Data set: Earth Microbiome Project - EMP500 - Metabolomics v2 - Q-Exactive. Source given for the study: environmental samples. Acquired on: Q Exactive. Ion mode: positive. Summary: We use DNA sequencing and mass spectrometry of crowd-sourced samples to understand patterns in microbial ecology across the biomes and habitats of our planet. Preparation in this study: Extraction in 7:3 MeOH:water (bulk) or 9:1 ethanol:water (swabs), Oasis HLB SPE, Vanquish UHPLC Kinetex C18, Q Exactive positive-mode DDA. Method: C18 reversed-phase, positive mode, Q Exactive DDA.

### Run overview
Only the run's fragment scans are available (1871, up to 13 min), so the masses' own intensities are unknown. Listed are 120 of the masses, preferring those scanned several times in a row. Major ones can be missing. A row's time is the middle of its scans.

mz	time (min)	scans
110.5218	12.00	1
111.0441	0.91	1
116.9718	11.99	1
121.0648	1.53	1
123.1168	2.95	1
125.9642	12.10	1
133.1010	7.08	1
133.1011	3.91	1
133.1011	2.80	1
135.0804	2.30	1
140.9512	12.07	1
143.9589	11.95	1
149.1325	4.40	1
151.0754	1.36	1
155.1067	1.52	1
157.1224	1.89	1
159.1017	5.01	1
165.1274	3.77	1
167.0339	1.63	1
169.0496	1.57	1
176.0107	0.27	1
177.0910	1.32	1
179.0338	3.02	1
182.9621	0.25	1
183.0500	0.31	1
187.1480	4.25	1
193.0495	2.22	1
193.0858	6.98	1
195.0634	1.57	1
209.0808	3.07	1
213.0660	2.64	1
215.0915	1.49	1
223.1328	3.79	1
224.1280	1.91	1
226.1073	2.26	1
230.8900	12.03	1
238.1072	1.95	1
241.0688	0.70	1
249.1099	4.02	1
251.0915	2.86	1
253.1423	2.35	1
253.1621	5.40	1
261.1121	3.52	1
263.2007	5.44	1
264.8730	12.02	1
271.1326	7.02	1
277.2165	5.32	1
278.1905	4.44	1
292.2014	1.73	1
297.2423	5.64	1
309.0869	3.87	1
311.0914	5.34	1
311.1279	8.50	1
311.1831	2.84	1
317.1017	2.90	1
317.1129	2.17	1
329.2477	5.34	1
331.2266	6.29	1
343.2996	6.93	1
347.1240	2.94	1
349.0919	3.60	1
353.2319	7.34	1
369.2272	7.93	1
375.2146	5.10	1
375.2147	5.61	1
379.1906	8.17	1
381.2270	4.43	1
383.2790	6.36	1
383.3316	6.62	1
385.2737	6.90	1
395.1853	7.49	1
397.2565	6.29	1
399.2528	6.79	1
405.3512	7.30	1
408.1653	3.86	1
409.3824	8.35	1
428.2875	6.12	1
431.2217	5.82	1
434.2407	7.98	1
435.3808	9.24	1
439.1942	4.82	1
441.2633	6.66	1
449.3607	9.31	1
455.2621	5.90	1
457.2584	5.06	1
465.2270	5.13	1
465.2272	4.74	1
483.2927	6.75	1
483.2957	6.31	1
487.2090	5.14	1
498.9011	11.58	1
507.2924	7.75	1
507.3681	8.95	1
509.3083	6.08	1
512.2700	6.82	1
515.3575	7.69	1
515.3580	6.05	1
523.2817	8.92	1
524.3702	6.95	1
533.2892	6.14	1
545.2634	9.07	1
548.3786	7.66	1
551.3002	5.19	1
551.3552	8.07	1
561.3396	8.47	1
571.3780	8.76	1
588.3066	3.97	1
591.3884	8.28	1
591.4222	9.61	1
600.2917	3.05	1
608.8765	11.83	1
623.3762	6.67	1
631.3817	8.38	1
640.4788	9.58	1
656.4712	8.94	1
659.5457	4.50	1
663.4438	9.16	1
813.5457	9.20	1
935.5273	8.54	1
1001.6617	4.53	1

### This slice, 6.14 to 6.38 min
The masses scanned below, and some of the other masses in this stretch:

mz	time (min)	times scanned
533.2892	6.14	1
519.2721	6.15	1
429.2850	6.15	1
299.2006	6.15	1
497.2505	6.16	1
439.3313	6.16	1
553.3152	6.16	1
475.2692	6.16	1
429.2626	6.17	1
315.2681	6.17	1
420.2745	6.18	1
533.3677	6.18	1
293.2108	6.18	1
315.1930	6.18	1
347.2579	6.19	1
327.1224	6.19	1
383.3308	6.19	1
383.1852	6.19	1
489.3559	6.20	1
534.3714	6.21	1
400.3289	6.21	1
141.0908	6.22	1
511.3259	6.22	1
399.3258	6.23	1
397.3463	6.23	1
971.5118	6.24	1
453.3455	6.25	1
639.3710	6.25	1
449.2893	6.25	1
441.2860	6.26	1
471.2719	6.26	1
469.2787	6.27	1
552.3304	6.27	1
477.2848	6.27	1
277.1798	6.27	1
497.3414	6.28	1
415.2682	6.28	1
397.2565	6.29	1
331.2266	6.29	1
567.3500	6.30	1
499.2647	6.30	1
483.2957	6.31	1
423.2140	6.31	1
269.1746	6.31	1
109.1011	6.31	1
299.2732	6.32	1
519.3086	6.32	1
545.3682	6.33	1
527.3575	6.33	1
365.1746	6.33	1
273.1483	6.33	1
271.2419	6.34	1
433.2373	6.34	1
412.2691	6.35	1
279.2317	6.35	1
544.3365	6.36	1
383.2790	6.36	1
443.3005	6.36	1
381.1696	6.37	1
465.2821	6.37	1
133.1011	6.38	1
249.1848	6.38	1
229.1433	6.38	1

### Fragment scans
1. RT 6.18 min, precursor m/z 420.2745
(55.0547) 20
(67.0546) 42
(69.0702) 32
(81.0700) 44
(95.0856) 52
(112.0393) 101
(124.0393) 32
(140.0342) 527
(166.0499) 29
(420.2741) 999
Composition C24H38NO5+; not identified further. (p = 0.95).
Annotated peaks: m/z 420.2741 C24H38NO5+ (precursor); m/z 166.0499 C8H8NO3+; m/z 140.0342 C6H6NO3+; m/z 124.0393 C6H6NO2+; m/z 112.0393 C5H6NO2+; m/z 95.0856 C7H11+; m/z 81.0700 C6H9+; m/z 69.0702 C5H9+; m/z 67.0546 C5H7+

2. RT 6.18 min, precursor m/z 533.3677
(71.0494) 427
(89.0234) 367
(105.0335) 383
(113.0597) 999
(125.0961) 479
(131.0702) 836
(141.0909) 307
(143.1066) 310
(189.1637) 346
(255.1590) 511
Candidate ion formulas, none certain: C28H53O9+ 0.75. If right, neutral C28H52O9, [M+H]+. Under C28H53O9+: assigned product ions: 255.1590 C14H23O4+, 189.1637 C14H21+, 143.1066 C8H15O2+, 141.0909 C8H13O2+, 131.0702 C6H11O3+, 125.0961 C8H13O+, 113.0597 C6H9O2+, 105.0335 C7H5O+, 89.0234 C3H5O3+, 71.0494 C4H7O+.

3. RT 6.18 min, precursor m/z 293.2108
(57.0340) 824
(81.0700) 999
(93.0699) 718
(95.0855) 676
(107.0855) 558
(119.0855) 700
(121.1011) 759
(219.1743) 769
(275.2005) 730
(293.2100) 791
Composition C18H29O3+; not identified further. (p = 1.00).
Annotated peaks: m/z 293.2100 C18H29O3+ (precursor); m/z 275.2005 C18H27O2+ (H2O lost); m/z 219.1743 C15H23O+ (C3H6O2 lost); m/z 119.0855 C9H11+; m/z 107.0855 C8H11+; m/z 95.0855 C7H11+; m/z 93.0699 C7H9+; m/z 81.0700 C6H9+; m/z 57.0340 C3H5O+

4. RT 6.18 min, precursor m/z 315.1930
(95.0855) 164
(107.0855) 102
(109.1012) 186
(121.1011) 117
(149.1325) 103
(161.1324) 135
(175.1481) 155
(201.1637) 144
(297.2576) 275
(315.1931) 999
Composition C18H28NaO3+; not identified further. This ion alone may not settle the call. (p = 0.98).
Annotated peaks: m/z 315.1931 C18H28NaO3+ (precursor); m/z 201.1637 C15H21+; m/z 175.1481 C13H19+; m/z 161.1324 C12H17+; m/z 149.1325 C11H17+; m/z 109.1012 C8H13+; m/z 107.0855 C8H11+; m/z 95.0855 C7H11+

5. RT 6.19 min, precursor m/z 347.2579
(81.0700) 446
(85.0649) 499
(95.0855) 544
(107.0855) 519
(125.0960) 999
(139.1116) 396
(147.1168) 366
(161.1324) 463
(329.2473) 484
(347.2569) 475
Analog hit: Dihydrotestosterone | CC12CCC3C(CCC4CC(=O)CCC43C)C1CCC2O | [M+H]+ | delta +56.0262 | +C3H4O. Likely C22H34O3, observed as [M+H]+. Treat the relationship as a lead only.
Annotated peaks: m/z 347.2569 C22H35O3+ (precursor); m/z 329.2473 C22H33O2+ (H2O lost); m/z 161.1324 C12H17+; m/z 147.1168 C11H15+; m/z 139.1116 C9H15O+; m/z 125.0960 C8H13O+; m/z 107.0855 C8H11+; m/z 95.0855 C7H11+; m/z 85.0649 C5H9O+; m/z 81.0700 C6H9+

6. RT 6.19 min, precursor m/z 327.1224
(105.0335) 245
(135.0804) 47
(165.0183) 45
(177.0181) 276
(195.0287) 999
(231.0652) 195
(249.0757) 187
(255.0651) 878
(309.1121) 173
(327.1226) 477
Composition C19H19O5+; not identified further. Possibly formed in the source. (p = 0.98).
Annotated peaks: m/z 327.1226 C19H19O5+ (precursor); m/z 309.1121 C19H17O4+ (H2O lost); m/z 255.0651 C15H11O4+ (C4H8O lost); m/z 249.0757 C13H13O5+ (C6H6 lost); m/z 231.0652 C13H11O4+ (C6H8O lost); m/z 195.0287 C9H7O5+; m/z 177.0181 C9H5O4+; m/z 165.0183 C8H5O4+; m/z 135.0804 C9H11O+; m/z 105.0335 C7H5O+

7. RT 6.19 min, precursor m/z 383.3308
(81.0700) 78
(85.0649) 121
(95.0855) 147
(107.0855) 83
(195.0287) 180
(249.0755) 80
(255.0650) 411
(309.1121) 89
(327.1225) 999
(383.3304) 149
Ion formula probably C27H43O+. Some main peaks are unassigned, so the spectrum may be mixed.

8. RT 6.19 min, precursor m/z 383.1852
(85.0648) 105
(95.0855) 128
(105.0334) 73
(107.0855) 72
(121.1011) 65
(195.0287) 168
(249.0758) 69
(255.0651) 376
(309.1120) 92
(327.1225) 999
Composition C23H27O5+; not identified further. (p = 1.00).
Annotated peaks: m/z 327.1225 C19H19O5+ (C4H8 lost); m/z 309.1120 C19H17O4+ (C4H10O lost); m/z 255.0651 C15H11O4+; m/z 249.0758 C13H13O5+; m/z 195.0287 C9H7O5+; m/z 107.0855 C8H11+; m/z 105.0334 C7H5O+; m/z 95.0855 C7H11+; m/z 85.0648 C5H9O+

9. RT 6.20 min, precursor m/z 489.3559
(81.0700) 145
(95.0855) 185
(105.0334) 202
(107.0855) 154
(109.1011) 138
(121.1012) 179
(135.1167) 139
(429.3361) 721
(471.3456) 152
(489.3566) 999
Ion formula probably C30H49O5+. (p = 0.82).
Annotated peaks: m/z 489.3566 C30H49O5+ (precursor); m/z 471.3456 C30H47O4+ (H2O lost); m/z 429.3361 C28H45O3+ (C2H4O2 lost); m/z 135.1167 C10H15+; m/z 109.1011 C8H13+; m/z 107.0855 C8H11+; m/z 105.0334 C7H5O+; m/z 95.0855 C7H11+; m/z 81.0700 C6H9+

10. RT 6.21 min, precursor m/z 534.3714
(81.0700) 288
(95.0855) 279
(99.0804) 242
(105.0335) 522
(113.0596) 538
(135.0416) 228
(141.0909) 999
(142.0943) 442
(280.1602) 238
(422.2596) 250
Low-mass fragments fit 141.0909 C8H13O2+, 113.0596 C6H9O2+, 99.0804 C6H11O+, 95.0855 C7H11+, 81.0700 C6H9+.

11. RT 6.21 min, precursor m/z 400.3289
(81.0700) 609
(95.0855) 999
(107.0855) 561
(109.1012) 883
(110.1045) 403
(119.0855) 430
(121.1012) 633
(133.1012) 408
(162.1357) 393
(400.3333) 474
Composition C27H43O2+; not identified further. The selected precursor is its M+1 isotope peak. (p = 0.96)

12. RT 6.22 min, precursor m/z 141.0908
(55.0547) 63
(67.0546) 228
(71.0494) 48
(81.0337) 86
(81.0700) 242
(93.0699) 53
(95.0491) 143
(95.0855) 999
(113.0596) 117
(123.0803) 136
Composition C8H13O2+; not identified further. (p = 1.00).
Annotated peaks: m/z 123.0803 C8H11O+ (H2O lost); m/z 113.0596 C6H9O2+ (C2H4 lost); m/z 95.0855 C7H11+ (CH2O2 lost); m/z 95.0491 C6H7O+ (C2H6O lost); m/z 93.0699 C7H9+ (CH4O2 lost); m/z 81.0700 C6H9+ (C2H4O2 lost); m/z 81.0337 C5H5O+ (C3H8O lost); m/z 71.0494 C4H7O+ (C4H6O lost); m/z 67.0546 C5H7+ (C3H6O2 lost); m/z 55.0547 C4H7+ (C4H6O2 lost)

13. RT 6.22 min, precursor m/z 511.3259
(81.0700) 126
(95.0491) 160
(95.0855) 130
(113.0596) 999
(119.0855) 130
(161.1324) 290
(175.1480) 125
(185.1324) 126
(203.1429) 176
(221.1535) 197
Composition C28H47O8+; not identified further. (p = 0.97).
Annotated peaks: m/z 221.1535 C14H21O2+; m/z 203.1429 C14H19O+; m/z 185.1324 C14H17+; m/z 175.1480 C13H19+; m/z 161.1324 C12H17+; m/z 119.0855 C9H11+; m/z 113.0596 C6H9O2+; m/z 95.0855 C7H11+; m/z 95.0491 C6H7O+; m/z 81.0700 C6H9+

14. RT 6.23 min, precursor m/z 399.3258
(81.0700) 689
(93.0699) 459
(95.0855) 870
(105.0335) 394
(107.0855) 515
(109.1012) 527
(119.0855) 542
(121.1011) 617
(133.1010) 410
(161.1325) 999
Composition C27H43O2+; not identified further. (p = 0.98).
Annotated peaks: m/z 161.1325 C12H17+; m/z 133.1010 C10H13+; m/z 119.0855 C9H11+; m/z 109.1012 C8H13+; m/z 107.0855 C8H11+; m/z 105.0335 C7H5O+; m/z 95.0855 C7H11+; m/z 93.0699 C7H9+; m/z 81.0700 C6H9+

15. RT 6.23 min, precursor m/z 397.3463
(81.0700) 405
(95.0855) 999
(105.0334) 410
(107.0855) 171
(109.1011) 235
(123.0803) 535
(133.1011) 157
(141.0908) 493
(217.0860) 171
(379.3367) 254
Composition C28H45O+; not identified further. (p = 0.99).
Annotated peaks: m/z 379.3367 C28H43+ (H2O lost); m/z 133.1011 C10H13+; m/z 123.0803 C8H11O+; m/z 109.1011 C8H13+; m/z 107.0855 C8H11+; m/z 105.0334 C7H5O+; m/z 95.0855 C7H11+; m/z 81.0700 C6H9+

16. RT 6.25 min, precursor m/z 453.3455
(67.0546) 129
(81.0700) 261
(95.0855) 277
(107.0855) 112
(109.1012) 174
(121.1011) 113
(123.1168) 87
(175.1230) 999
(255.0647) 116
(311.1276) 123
Low-mass fragments fit 123.1168 C9H15+, 109.1012 C8H13+, 107.0855 C8H11+, 95.0855 C7H11+, 81.0700 C6H9+, 67.0546 C5H7+.

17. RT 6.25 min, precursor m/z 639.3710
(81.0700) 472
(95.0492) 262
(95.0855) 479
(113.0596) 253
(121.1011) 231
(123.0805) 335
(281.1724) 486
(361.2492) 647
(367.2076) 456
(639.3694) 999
Low-mass fragments fit 123.0805 C8H11O+, 113.0596 C6H9O2+, 95.0855 C7H11+, 95.0492 C6H7O+, 81.0700 C6H9+.

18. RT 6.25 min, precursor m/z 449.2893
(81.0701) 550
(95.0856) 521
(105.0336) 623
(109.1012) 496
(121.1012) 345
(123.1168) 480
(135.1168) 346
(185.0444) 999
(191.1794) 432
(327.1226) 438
Ion formula probably C26H41O6+. (p = 0.78).
Annotated peaks: m/z 191.1794 C14H23+; m/z 185.0444 C8H9O5+; m/z 135.1168 C10H15+; m/z 123.1168 C9H15+; m/z 109.1012 C8H13+; m/z 105.0336 C7H5O+; m/z 95.0856 C7H11+; m/z 81.0701 C6H9+

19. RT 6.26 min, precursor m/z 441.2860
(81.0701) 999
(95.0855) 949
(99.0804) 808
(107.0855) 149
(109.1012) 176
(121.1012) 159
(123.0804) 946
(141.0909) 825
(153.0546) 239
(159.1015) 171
Ion formula probably C24H41O7+. (p = 0.86).
Annotated peaks: m/z 159.1015 C8H15O3+; m/z 153.0546 C8H9O3+; m/z 141.0909 C8H13O2+; m/z 123.0804 C8H11O+; m/z 109.1012 C8H13+; m/z 107.0855 C8H11+; m/z 99.0804 C6H11O+; m/z 95.0855 C7H11+; m/z 81.0701 C6H9+

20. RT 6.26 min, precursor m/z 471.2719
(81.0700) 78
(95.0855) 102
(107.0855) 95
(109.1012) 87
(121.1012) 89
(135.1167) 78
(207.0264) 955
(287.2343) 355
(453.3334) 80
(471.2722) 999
C26H40NaO6+; most likely C26H40O6 as [M+Na]+. No structure assigned. (p = 0.81).
Annotated peaks: m/z 471.2722 C26H40NaO6+ (precursor); m/z 287.2343 C18H32NaO+; m/z 207.0264 C8H8NaO5+; m/z 135.1167 C10H15+; m/z 109.1012 C8H13+; m/z 107.0855 C8H11+; m/z 95.0855 C7H11+; m/z 81.0700 C6H9+

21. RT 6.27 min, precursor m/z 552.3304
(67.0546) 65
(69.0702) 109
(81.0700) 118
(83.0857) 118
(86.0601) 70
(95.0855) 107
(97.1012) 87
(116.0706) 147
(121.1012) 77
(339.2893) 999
C26H51NO9P+; most likely C26H50NO9P as [M+H]+. No structure assigned. (p = 0.92).
Annotated peaks: m/z 339.2893 C21H39O3+; m/z 116.0706 C5H10NO2+; m/z 97.1012 C7H13+; m/z 95.0855 C7H11+; m/z 86.0601 C4H8NO+; m/z 83.0857 C6H11+; m/z 81.0700 C6H9+; m/z 69.0702 C5H9+; m/z 67.0546 C5H7+
Candidates for C26H50NO9P [M+H]+, with the chance of each: CCCCCCCCC=CCCCCCCCC(=O)OCC(COCC)OP(=O)(O)OCC(N)C(=O)O 0.06; CCCCCCCCC=CCCCCCCCC(=O)OCC(O)COP(=O)(O)OCC(N)C(=O)OCC (in silico) 0.04; not listed 0.90

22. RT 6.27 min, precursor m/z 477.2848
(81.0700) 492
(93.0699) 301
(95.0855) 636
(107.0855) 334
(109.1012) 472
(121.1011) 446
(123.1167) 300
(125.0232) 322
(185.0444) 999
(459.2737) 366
Composition C27H41O7+; not identified further. (p = 0.95).
Annotated peaks: m/z 459.2737 C27H39O6+ (H2O lost); m/z 185.0444 C8H9O5+; m/z 125.0232 C6H5O3+; m/z 123.1167 C9H15+; m/z 109.1012 C8H13+; m/z 107.0855 C8H11+; m/z 95.0855 C7H11+; m/z 93.0699 C7H9+; m/z 81.0700 C6H9+

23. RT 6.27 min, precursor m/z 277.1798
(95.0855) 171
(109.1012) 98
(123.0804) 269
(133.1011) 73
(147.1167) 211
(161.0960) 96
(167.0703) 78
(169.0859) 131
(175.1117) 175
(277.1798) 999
Composition C17H25O3+; not identified further. (p = 1.00).
Annotated peaks: m/z 277.1798 C17H25O3+ (precursor); m/z 175.1117 C12H15O+; m/z 169.0859 C9H13O3+; m/z 167.0703 C9H11O3+; m/z 161.0960 C11H13O+; m/z 147.1167 C11H15+; m/z 133.1011 C10H13+; m/z 123.0804 C8H11O+; m/z 109.1012 C8H13+; m/z 95.0855 C7H11+

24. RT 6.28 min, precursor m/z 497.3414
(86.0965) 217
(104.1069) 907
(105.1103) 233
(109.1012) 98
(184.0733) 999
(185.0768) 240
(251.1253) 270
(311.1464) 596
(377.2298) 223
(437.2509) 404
Ion formula probably C24H51NO7P+. The selected precursor is its M+1 isotope peak. (p = 0.85)

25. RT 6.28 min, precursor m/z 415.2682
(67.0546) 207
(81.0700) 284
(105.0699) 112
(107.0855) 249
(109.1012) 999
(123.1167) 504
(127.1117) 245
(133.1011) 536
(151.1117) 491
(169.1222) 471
C22H39O7+; most likely C22H38O7 as [M+H]+. No structure assigned. (p = 0.88).
Annotated peaks: m/z 169.1222 C10H17O2+; m/z 151.1117 C10H15O+; m/z 133.1011 C10H13+; m/z 127.1117 C8H15O+; m/z 123.1167 C9H15+; m/z 109.1012 C8H13+; m/z 107.0855 C8H11+; m/z 105.0699 C8H9+; m/z 81.0700 C6H9+; m/z 67.0546 C5H7+
Candidates for C22H38O7 [M+H]+, with the chance of each: CCCCCC1CC(O)CC(=O)OC(CCCCC)CC(OC(C)=O)CC(=O)O1 (in silico) 0.16; not listed 0.84

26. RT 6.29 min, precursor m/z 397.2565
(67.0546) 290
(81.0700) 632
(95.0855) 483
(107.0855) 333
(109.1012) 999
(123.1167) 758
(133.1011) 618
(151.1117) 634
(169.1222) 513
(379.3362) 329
Composition C22H37O6+; not identified further. (p = 0.98).
Annotated peaks: m/z 169.1222 C10H17O2+; m/z 151.1117 C10H15O+; m/z 133.1011 C10H13+; m/z 123.1167 C9H15+; m/z 109.1012 C8H13+; m/z 107.0855 C8H11+; m/z 95.0855 C7H11+; m/z 81.0700 C6H9+; m/z 67.0546 C5H7+

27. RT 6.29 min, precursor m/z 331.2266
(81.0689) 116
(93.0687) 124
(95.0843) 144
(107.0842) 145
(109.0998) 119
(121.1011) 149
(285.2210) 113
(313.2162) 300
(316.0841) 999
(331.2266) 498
Composition C21H31O3+; not identified further.

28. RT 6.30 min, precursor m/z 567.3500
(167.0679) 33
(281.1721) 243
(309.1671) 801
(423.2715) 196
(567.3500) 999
Candidate ion formulas, none certain: C29H52NaO9+ 0.55. If right, neutral C29H52O9, [M+Na]+. Under C29H52NaO9+: assigned product ions: 423.2715 C22H40NaO6+, 309.1671 C15H26NaO5+, 281.1721 C14H26NaO4+, 167.0679 C7H12NaO3+.

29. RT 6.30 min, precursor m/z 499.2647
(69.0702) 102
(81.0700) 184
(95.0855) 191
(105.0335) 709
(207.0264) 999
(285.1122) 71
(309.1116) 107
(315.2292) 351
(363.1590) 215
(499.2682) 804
Low-mass fragments fit 95.0855 C7H11+, 81.0700 C6H9+, 69.0702 C5H9+.

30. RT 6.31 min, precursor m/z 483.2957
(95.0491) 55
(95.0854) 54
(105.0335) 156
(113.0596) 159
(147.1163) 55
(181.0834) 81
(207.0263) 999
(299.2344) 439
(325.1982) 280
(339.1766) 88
Low-mass fragments fit 147.1163 C11H15+, 113.0596 C6H9O2+, 95.0854 C7H11+, 95.0491 C6H7O+.

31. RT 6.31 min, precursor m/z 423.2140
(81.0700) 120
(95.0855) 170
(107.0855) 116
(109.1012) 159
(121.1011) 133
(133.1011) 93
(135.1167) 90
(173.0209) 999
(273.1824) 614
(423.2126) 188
C24H32NaO5+; most likely C24H32O5 as [M+Na]+. No structure assigned. (p = 0.94).
Annotated peaks: m/z 423.2126 C24H32NaO5+ (precursor); m/z 273.1824 C16H26NaO2+; m/z 173.0209 C8H6NaO3+; m/z 135.1167 C10H15+; m/z 133.1011 C10H13+; m/z 109.1012 C8H13+; m/z 107.0855 C8H11+; m/z 95.0855 C7H11+; m/z 81.0700 C6H9+

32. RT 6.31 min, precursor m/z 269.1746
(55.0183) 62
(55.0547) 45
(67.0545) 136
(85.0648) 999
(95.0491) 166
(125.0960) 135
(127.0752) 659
Composition C15H25O4+; not identified further. (p = 0.99).
Annotated peaks: m/z 127.0752 C7H11O2+; m/z 125.0960 C8H13O+; m/z 95.0491 C6H7O+; m/z 85.0648 C5H9O+; m/z 67.0545 C5H7+; m/z 55.0547 C4H7+; m/z 55.0183 C3H3O+

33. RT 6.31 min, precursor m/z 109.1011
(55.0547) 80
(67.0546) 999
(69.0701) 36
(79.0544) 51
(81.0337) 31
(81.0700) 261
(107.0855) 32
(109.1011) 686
Composition C8H13+; not identified further. (p = 1.00).
Annotated peaks: m/z 109.1011 C8H13+ (precursor); m/z 81.0700 C6H9+ (C2H4 lost); m/z 79.0544 C6H7+ (C2H6 lost); m/z 67.0546 C5H7+ (C3H6 lost); m/z 55.0547 C4H7+ (C4H6 lost)

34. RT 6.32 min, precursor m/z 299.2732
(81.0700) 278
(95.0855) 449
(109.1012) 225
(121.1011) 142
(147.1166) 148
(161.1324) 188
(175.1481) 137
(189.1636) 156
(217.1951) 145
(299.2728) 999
Composition C22H35+; not identified further. (p = 0.98).
Annotated peaks: m/z 299.2728 C22H35+ (precursor); m/z 217.1951 C16H25+ (C6H10 lost); m/z 189.1636 C14H21+; m/z 175.1481 C13H19+; m/z 161.1324 C12H17+; m/z 147.1166 C11H15+; m/z 109.1012 C8H13+; m/z 95.0855 C7H11+; m/z 81.0700 C6H9+

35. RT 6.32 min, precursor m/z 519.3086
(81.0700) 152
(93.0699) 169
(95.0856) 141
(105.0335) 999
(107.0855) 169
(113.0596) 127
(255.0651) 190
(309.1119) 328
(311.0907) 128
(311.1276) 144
C33H43O5+; most likely C33H42O5 as [M+H]+. No structure assigned. (p = 0.79).
Annotated peaks: m/z 311.1276 C19H19O4+; m/z 311.0907 C18H15O5+; m/z 309.1119 C19H17O4+; m/z 255.0651 C15H11O4+; m/z 113.0596 C6H9O2+; m/z 107.0855 C8H11+; m/z 105.0335 C7H5O+; m/z 95.0856 C7H11+; m/z 93.0699 C7H9+; m/z 81.0700 C6H9+

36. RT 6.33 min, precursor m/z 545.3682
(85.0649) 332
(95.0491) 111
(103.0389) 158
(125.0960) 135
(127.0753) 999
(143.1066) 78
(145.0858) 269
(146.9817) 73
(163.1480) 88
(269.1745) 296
Ion formula probably C26H55N2NaO6P+. This ion alone may not settle the call. (p = 0.60).
Annotated peaks: m/z 163.1480 C12H19+; m/z 146.9817 C2H5NaO4P+; m/z 143.1066 C8H15O2+; m/z 127.0753 C7H11O2+; m/z 125.0960 C8H13O+; m/z 95.0491 C6H7O+; m/z 85.0649 C5H9O+

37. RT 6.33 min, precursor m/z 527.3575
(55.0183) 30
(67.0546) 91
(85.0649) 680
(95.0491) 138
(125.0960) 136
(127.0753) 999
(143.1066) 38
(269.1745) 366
Level 4: C29H50O8 | [M+H]+.
Annotated peaks: m/z 269.1745 C15H25O4+; m/z 127.0753 C7H11O2+; m/z 125.0960 C8H13O+; m/z 95.0491 C6H7O+; m/z 85.0649 C5H9O+; m/z 67.0546 C5H7+

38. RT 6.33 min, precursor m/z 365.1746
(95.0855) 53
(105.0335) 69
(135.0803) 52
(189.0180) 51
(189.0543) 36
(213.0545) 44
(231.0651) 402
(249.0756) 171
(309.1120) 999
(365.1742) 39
C23H25O4+; most likely C23H24O4 as [M+H]+. No structure assigned. (p = 0.93). Class: Benzene and substituted derivatives.
Annotated peaks: m/z 365.1742 C23H25O4+ (precursor); m/z 309.1120 C19H17O4+ (C4H8 lost); m/z 231.0651 C13H11O4+; m/z 213.0545 C13H9O3+; m/z 135.0803 C9H11O+; m/z 105.0335 C7H5O+; m/z 95.0855 C7H11+
Candidates for C23H24O4 [M+H]+, with the chance of each: CC(C)=CCc1c(O)c(C(=O)c2ccccc2)c(O)c2c1OC(C)(C)C=C2 0.05; CC(C)=CCc1c(O)c2c(c(C(=O)c3ccccc3)c1O)OC(C)(C)C=C2 0.05; not listed 0.90

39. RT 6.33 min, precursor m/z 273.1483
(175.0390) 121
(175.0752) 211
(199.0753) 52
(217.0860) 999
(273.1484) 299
Composition C17H21O3+; not identified further. (p = 0.99).
Annotated peaks: m/z 273.1484 C17H21O3+ (precursor); m/z 217.0860 C13H13O3+ (C4H8 lost); m/z 199.0753 C13H11O2+ (C4H10O lost); m/z 175.0752 C11H11O2+ (C6H10O lost); m/z 175.0390 C10H7O3+ (C7H14 lost)

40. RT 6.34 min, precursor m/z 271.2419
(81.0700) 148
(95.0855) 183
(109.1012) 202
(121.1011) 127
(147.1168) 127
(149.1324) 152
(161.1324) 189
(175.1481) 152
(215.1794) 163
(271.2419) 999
Composition C20H31+; not identified further. (p = 1.00).
Annotated peaks: m/z 271.2419 C20H31+ (precursor); m/z 215.1794 C16H23+ (C4H8 lost); m/z 175.1481 C13H19+ (C7H12 lost); m/z 161.1324 C12H17+; m/z 149.1324 C11H17+; m/z 147.1168 C11H15+; m/z 109.1012 C8H13+; m/z 95.0855 C7H11+; m/z 81.0700 C6H9+

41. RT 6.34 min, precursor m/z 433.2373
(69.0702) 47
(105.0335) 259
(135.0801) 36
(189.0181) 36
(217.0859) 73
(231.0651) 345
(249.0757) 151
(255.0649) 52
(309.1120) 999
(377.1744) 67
C28H33O4+; most likely C28H32O4 as [M+H]+. No structure assigned. (p = 0.88).
Annotated peaks: m/z 377.1744 C24H25O4+ (C4H8 lost); m/z 309.1120 C19H17O4+; m/z 255.0649 C15H11O4+; m/z 231.0651 C13H11O4+; m/z 217.0859 C13H13O3+; m/z 105.0335 C7H5O+; m/z 69.0702 C5H9+
Candidates for C28H32O4 [M+H]+, with the chance of each: C=C(C)C(CC=C(C)C)Cc1c(O)c2c(c(C(=O)c3ccccc3)c1O)OC(C)(C)C=C2 (in silico) 0.04; CC(C)=CCCC(C)=CCc1c(O)c2c(c(C(=O)c3ccccc3)c1O)OC(C)(C)C=C2 (in silico) 0.04; CC(C)=CCCC(C)=CCc1c(O)c(C(=O)c2ccccc2)c(O)c2c1OC(C)(C)C=C2 (in silico) 0.03; not listed 0.89

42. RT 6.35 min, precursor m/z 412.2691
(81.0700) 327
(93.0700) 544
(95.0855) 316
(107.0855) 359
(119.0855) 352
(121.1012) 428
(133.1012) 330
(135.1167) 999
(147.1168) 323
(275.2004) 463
Composition C22H38NO6+; not identified further. (p = 0.99).
Annotated peaks: m/z 275.2004 C18H27O2+; m/z 147.1168 C11H15+; m/z 135.1167 C10H15+; m/z 133.1012 C10H13+; m/z 119.0855 C9H11+; m/z 107.0855 C8H11+; m/z 95.0855 C7H11+; m/z 93.0700 C7H9+; m/z 81.0700 C6H9+

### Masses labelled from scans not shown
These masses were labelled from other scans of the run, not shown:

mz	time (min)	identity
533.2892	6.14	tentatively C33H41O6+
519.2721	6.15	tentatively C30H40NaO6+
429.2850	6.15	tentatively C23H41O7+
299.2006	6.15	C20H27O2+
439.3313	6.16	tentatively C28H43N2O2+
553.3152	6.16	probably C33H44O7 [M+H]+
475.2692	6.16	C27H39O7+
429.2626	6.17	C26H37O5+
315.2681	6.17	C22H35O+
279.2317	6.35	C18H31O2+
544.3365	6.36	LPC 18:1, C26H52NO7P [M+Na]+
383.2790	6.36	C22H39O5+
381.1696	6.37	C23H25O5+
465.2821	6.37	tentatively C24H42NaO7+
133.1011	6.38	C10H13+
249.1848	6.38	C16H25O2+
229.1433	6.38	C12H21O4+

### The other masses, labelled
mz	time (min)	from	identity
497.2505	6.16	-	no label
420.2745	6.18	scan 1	C24H38NO5+
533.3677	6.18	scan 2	no label
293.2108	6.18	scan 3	C18H29O3+
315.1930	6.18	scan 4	probably C18H28NaO3+
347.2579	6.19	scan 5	probably C22H34O3 [M+H]+
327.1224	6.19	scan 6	C19H19O5+
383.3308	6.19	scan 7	tentatively C27H43O+ (the spectrum may be mixed)
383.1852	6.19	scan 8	C23H27O5+
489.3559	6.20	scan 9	tentatively C30H49O5+
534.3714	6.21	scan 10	no label
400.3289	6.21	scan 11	perhaps an isotope peak of C27H43O2+
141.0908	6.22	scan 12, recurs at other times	C8H13O2+ (perhaps background, or a peak's tail)
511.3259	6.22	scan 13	C28H47O8+
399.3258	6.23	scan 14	C27H43O2+
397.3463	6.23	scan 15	C28H45O+
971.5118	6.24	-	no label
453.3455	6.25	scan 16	no label
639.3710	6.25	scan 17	no label
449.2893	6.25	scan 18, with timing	probably [M+H]+ of the molecule that gives 471.2719 (C26H40O6)
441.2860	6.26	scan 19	tentatively C24H41O7+
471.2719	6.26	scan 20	probably C26H40O6 [M+Na]+
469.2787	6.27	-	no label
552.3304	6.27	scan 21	probably C26H50NO9P [M+H]+
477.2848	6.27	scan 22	C27H41O7+
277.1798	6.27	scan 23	C17H25O3+
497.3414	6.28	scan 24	perhaps an isotope peak of C24H51NO7P+
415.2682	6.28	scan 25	probably C22H38O7 [M+H]+
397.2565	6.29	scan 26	C22H37O6+
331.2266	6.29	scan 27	probably C21H31O3+
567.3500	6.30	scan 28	no label
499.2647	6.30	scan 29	no label
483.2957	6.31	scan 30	no label
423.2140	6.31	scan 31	probably C24H32O5 [M+Na]+
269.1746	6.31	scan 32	C15H25O4+
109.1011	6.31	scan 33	C8H13+
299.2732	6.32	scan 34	C22H35+
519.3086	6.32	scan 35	probably C33H42O5 [M+H]+
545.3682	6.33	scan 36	tentatively C26H55N2NaO6P+
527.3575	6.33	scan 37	probably C29H50O8 [M+H]+
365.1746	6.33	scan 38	probably C23H24O4 [M+H]+
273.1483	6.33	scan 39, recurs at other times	C17H21O3+ (perhaps background, or a peak's tail)
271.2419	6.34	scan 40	C20H31+
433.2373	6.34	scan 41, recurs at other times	probably C28H32O4 [M+H]+ (perhaps background, or a peak's tail)
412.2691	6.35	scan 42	C22H38NO6+
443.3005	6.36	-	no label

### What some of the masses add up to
- At 6.26 min, 2 masses probably come from one molecule, C26H40O6: 471.2719 [M+Na]+ and 449.2893 [M+H]+.